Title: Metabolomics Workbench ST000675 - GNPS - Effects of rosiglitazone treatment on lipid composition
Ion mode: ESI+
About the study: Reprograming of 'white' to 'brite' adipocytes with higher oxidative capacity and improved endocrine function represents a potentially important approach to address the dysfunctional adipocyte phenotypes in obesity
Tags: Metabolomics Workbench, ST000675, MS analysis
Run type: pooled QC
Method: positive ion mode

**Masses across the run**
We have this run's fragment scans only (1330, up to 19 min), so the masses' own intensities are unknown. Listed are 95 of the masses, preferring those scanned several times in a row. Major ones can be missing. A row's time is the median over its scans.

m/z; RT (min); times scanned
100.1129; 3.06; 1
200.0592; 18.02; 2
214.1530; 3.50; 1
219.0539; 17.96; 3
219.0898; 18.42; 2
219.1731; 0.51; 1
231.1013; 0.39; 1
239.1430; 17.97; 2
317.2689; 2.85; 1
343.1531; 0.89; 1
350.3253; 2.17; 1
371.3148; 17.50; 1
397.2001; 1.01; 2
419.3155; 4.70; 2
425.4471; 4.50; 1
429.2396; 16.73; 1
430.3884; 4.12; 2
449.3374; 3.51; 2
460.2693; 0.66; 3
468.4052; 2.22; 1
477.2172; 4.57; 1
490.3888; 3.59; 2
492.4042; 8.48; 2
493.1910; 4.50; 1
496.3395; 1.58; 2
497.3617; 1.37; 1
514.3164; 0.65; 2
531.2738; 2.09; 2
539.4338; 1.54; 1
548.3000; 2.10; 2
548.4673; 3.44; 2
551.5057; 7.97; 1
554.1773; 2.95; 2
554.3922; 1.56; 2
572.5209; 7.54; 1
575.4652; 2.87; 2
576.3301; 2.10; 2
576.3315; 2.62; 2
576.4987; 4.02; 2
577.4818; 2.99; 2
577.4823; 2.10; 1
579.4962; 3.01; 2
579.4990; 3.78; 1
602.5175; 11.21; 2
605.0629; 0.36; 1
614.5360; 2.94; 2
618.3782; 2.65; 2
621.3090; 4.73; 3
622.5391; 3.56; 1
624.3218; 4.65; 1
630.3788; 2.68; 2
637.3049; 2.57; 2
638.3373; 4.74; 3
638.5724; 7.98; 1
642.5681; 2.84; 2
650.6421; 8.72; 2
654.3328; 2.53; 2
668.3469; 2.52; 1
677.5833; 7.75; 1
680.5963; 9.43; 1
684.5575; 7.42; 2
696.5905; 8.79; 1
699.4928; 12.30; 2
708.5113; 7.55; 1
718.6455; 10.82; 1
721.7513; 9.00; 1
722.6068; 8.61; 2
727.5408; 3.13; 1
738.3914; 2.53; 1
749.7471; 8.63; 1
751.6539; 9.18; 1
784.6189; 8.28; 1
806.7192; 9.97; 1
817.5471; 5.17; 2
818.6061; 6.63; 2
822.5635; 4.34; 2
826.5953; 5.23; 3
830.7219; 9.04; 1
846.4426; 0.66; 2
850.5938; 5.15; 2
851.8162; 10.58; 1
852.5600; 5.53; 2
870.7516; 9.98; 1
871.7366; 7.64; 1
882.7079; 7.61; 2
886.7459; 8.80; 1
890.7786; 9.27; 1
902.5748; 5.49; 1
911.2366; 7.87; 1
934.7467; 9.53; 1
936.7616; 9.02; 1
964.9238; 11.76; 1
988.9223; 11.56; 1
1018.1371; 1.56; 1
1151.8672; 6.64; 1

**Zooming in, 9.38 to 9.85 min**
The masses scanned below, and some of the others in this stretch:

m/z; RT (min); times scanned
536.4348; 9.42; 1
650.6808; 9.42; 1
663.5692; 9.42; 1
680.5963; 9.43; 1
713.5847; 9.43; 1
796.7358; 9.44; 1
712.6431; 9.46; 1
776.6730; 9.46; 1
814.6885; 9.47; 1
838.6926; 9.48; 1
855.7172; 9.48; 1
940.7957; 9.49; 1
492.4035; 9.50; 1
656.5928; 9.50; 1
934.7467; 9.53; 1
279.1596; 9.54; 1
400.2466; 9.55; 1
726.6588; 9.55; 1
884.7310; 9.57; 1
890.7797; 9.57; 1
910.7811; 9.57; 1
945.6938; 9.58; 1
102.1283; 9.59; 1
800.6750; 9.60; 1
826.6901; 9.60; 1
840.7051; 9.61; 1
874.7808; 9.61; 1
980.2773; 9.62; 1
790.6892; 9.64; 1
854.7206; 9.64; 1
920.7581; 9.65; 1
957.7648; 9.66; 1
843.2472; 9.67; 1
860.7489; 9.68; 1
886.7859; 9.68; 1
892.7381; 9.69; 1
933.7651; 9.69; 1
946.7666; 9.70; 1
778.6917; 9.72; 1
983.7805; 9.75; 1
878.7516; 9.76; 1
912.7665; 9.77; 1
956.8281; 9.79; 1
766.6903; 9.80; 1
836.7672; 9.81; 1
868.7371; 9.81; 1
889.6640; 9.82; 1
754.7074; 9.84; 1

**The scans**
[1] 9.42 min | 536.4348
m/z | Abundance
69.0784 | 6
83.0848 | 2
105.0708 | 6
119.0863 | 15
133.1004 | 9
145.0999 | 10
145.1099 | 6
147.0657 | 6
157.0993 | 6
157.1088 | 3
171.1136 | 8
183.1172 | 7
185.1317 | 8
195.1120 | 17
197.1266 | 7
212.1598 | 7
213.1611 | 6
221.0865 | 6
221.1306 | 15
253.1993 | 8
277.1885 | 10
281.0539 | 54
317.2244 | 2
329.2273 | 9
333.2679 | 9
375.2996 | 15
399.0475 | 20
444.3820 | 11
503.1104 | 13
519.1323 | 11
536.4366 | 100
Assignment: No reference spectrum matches. No confident formula. Small ions: 119.0863 C9H11+, 105.0708 C8H9+.

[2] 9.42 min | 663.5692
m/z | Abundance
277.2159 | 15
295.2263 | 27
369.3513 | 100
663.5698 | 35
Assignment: Likely formula C45H74O3 ([M+H]+, ion C45H75O3+). (p = 1.00). Likely class: Steroids and steroid derivatives.
Possible structures for C45H74O3 [M+H]+ (probability): 0.14 CCCCCc1oc(CCCCCCC(=O)OC2CCC3(C)C(=CCC4C3CCC3(C)C(C(C)CCCC(C)C)CCC43)C2)c(C)c1C; 0.86 other
Peak assignments: 663.5698: C45H75O3+ precursor; 369.3513: C27H45+; 295.2263: C18H31O3+; 277.2159: C18H29O2+

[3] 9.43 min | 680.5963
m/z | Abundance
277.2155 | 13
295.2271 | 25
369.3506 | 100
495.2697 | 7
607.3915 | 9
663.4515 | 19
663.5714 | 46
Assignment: Elutes with scan 2, and the two masses fit one molecule, C45H74O3, as [M+H]+ there and [M+NH4]+ here. So this ion is probably C45H78NO3+.
Possible structures for C45H74O3 [M+NH4]+ (probability): 0.14 CCCCCc1oc(CCCCCCC(=O)OC2CCC3(C)C(=CCC4C3CCC3(C)C(C(C)CCCC(C)C)CCC43)C2)c(C)c1C; 0.10 CCCc1oc(CCCCCCCCC(=O)OC2CCC3(C)C(=CCC4C3CCC3(C)C(C(C)CCCC(C)C)CCC43)C2)c(C)c1C; 0.76 other
Peak assignments: 663.5714: C45H75O3+ (loss of NH3); 369.3506: C27H45+; 295.2271: C18H31O3+; 277.2155: C18H29O2+

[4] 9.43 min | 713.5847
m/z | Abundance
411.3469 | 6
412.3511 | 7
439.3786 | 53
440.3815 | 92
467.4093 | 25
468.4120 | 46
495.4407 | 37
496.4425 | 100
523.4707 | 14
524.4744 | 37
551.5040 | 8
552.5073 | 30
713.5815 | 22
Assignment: Ion formula probably C47H78NaO3+. This ion alone may not settle the call. Much of the strong signal is not assigned to this ion.

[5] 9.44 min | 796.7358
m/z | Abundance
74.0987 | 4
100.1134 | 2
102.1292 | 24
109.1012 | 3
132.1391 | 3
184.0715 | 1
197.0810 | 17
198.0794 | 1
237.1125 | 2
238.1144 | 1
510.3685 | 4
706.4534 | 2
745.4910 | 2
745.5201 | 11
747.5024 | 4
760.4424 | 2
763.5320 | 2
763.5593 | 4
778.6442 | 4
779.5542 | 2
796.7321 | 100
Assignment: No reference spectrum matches. No confident formula. Small ions: 132.1391 C7H18NO+, 109.1012 C8H13+.

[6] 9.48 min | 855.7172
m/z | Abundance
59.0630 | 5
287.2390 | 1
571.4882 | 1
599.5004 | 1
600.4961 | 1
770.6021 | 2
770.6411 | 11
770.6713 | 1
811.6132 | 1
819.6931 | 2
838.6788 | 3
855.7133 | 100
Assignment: Ion formula probably C53H95N2O6+. This ion alone may not settle the call. (p = 0.87).
Peak assignments: 855.7133: C53H95N2O6+ precursor; 819.6931: C53H91N2O4+ (loss of 2 H2O); 770.6713: C49H88NO5+ (loss of C4H7NO); 770.6411: C52H84NO3+; 600.4961: C38H66NO4+; 287.2390: C20H31O+

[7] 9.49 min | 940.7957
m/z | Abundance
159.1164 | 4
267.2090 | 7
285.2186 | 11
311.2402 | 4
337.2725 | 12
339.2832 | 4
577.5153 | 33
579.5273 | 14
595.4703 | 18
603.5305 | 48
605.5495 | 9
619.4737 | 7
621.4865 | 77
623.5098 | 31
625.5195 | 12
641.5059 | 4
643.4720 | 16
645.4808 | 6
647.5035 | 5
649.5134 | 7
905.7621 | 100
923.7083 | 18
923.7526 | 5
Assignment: Ion formula probably C59H106NO7+. This scan alone may not settle the call.

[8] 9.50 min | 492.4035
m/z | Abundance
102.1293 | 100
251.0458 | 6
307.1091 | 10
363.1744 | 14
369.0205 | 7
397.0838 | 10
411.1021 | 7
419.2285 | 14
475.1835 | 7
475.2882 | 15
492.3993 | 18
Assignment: Ion formula probably C30H54NO4+. This spectrum alone may not be enough to confirm it. Much of the strong signal is not assigned to this ion.

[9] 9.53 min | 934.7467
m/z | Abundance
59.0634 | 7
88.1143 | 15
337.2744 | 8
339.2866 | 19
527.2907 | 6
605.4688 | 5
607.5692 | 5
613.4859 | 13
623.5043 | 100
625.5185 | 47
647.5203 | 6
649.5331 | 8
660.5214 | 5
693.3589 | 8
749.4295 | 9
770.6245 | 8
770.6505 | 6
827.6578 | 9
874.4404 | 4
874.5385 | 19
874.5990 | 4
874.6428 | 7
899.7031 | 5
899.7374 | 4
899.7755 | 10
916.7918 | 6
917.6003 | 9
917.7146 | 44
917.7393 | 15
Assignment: Ion formula probably C59H100NO7+.
Peak assignments: 770.6505: C52H84NO3+; 660.5214: C40H70NO6+; 625.5185: C41H69O4+; 623.5043: C41H67O4+; 337.2744: C21H37O3+

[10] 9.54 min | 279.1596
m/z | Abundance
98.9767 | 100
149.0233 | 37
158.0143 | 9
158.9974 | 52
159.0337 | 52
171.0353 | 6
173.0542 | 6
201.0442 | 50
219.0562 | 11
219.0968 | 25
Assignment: Probably not a sample metabolite as such: calcium adduct ion, CaC10H27N2O4+. (p = 0.73)

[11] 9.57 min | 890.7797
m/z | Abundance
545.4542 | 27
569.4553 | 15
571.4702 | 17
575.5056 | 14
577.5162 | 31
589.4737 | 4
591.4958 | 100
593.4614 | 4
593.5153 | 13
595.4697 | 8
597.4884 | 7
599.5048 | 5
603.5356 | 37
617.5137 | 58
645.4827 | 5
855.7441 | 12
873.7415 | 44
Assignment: Ion formula probably C55H104NO7+.
Peak assignments: 855.7441: C55H99O6+ (loss of H2O + NH3); 617.5137: C39H69O5+; 603.5356: C39H71O4+; 593.5153: C37H69O5+; 591.4958: C37H67O5+; 577.5162: C37H69O4+; 575.5056: C37H67O4+; 545.4542: C35H61O4+

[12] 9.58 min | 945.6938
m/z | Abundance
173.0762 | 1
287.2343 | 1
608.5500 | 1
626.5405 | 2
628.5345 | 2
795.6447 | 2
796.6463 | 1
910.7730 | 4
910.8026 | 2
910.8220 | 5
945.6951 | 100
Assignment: Ion formula probably C61H94NaO6+. This ion alone may not settle the call.

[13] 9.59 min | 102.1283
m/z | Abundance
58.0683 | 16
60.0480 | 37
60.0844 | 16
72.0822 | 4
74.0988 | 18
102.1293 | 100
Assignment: Ion formula probably C6H16N+.

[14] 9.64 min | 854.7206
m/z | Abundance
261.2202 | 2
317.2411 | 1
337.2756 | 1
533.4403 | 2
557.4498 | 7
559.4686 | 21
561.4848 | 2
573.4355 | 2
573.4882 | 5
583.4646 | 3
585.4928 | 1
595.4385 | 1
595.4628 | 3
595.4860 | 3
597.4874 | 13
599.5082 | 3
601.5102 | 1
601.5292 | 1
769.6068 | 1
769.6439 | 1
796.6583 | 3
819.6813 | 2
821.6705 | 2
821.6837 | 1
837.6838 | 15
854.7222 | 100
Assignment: Composition C54H96NO6+; not identified further.

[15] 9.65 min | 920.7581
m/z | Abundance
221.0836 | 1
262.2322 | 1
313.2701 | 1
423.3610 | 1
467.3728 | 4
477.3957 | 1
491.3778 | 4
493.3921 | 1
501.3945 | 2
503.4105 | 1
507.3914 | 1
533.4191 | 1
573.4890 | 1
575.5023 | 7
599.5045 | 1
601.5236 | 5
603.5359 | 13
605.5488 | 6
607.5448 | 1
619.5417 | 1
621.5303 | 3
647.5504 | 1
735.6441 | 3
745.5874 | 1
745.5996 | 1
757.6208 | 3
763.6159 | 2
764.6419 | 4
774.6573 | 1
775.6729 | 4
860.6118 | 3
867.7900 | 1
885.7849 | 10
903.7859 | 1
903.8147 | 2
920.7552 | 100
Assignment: Ion formula probably C59H100NO6+. What was isolated is the M+2 isotope of that ion. (p = 0.67)

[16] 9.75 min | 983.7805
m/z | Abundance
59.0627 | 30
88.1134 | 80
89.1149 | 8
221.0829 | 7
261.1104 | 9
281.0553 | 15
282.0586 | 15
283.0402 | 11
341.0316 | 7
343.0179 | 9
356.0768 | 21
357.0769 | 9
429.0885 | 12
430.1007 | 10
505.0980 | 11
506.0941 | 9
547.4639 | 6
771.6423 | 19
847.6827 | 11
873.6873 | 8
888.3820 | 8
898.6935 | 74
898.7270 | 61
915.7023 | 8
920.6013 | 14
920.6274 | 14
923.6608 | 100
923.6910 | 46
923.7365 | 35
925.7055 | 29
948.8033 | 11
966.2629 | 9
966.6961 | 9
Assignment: Ion formula probably C63H103N2O6+. This ion alone may not settle the call.

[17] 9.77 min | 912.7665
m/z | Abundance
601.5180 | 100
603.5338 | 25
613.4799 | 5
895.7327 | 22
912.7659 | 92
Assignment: Ion formula probably C57H102NO7+.
Peak assignments: 912.7659: C57H102NO7+ precursor; 613.4799: C39H65O5+; 603.5338: C39H71O4+; 601.5180: C39H69O4+

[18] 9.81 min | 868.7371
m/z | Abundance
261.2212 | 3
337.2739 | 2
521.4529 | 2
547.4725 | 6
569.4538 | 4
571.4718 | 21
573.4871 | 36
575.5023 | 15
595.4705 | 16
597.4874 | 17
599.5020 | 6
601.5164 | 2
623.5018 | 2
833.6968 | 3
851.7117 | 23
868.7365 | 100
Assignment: Level 3: TG 52:6 | C55H94O6 | [M+NH4]+.
Peak assignments: 868.7365: C55H98NO6+ precursor; 851.7117: C55H95O6+ (loss of NH3); 623.5018: C41H67O4+; 601.5164: C39H69O4+; 599.5020: C39H67O4+; 597.4874: C39H65O4+; 595.4705: C39H63O4+; 575.5023: C37H67O4+; 573.4871: C37H65O4+; 571.4718: C37H63O4+; 569.4538: C37H61O4+; 547.4725: C35H63O4+; 337.2739: C21H37O3+; 261.2212: C18H29O+

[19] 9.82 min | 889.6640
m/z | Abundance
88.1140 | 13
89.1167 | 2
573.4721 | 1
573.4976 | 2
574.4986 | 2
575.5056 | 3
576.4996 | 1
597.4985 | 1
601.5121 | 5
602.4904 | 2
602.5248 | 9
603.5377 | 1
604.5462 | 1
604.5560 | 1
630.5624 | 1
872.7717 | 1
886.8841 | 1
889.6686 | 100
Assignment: Elutes with scan 18, and the two masses fit one molecule, C55H94O6, as [M+NH4]+ there and [M+K]+ here. The ion is then C55H94KO6+.
Peak assignments: 889.6686: C55H94KO6+ precursor; 603.5377: C39H71O4+; 602.5248: C39H70O4+•; 602.4904: C38H66O5+•; 601.5121: C41H70K+; 597.4985: C38H70KO2+; 575.5056: C37H67O4+; 574.4986: C37H66O4+•; 573.4976: C36H70KO2+

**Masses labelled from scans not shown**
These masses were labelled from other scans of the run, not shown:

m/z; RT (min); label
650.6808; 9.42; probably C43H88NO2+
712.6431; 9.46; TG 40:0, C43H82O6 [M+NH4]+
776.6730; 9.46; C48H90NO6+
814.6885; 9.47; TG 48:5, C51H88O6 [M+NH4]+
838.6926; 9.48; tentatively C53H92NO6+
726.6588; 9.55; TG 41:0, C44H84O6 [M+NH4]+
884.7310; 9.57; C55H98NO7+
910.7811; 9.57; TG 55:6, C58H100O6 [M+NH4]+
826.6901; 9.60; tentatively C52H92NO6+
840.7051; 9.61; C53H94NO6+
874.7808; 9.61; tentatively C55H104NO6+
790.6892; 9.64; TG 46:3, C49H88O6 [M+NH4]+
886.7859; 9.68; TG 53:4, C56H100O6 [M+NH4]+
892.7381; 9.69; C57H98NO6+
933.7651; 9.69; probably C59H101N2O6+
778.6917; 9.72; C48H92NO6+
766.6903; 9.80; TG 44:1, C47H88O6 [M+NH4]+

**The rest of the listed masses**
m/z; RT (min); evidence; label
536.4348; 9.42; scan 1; unlabelled
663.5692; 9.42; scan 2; probably C45H74O3 [M+H]+
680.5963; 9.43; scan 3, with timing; probably [M+NH4]+ of the molecule that gives 663.5692 (C45H74O3)
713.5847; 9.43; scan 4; tentatively C47H78NaO3+ (the spectrum may be mixed)
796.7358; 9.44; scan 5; unlabelled
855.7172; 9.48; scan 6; tentatively C53H95N2O6+
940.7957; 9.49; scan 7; tentatively C59H106NO7+
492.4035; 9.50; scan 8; tentatively C30H54NO4+ (the spectrum may be mixed)
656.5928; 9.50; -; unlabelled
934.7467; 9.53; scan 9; tentatively C59H100NO7+
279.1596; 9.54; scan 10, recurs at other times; probably a calcium adduct ion (perhaps background, or a peak's tail)
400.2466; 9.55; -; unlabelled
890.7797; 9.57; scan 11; tentatively C55H104NO7+
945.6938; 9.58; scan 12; tentatively C61H94NaO6+
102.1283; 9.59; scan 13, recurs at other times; tentatively C6H16N+ (perhaps background, or a peak's tail)
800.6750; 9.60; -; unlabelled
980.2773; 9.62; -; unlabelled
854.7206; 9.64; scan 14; probably C54H96NO6+
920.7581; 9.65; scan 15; perhaps an isotope peak of C59H100NO6+
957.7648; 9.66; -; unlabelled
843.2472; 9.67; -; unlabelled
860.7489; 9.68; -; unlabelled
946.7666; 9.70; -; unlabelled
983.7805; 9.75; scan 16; tentatively C63H103N2O6+
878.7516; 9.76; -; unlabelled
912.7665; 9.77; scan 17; tentatively C57H102NO7+
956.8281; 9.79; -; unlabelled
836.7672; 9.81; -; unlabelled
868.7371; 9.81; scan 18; TG 52:6, C55H94O6 [M+NH4]+
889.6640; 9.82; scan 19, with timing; probably [M+K]+ of the molecule that gives 868.7371 (TG 52:6)
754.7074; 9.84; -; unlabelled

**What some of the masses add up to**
- At 9.42 min, 2 masses probably come from one molecule, C45H74O3: 663.5692 [M+H]+ and 680.5963 [M+NH4]+.
- At 9.81 min, 2 masses probably come from one molecule, TG 52:6 (C55H94O6): 868.7371 [M+NH4]+ and 889.6640 [M+K]+.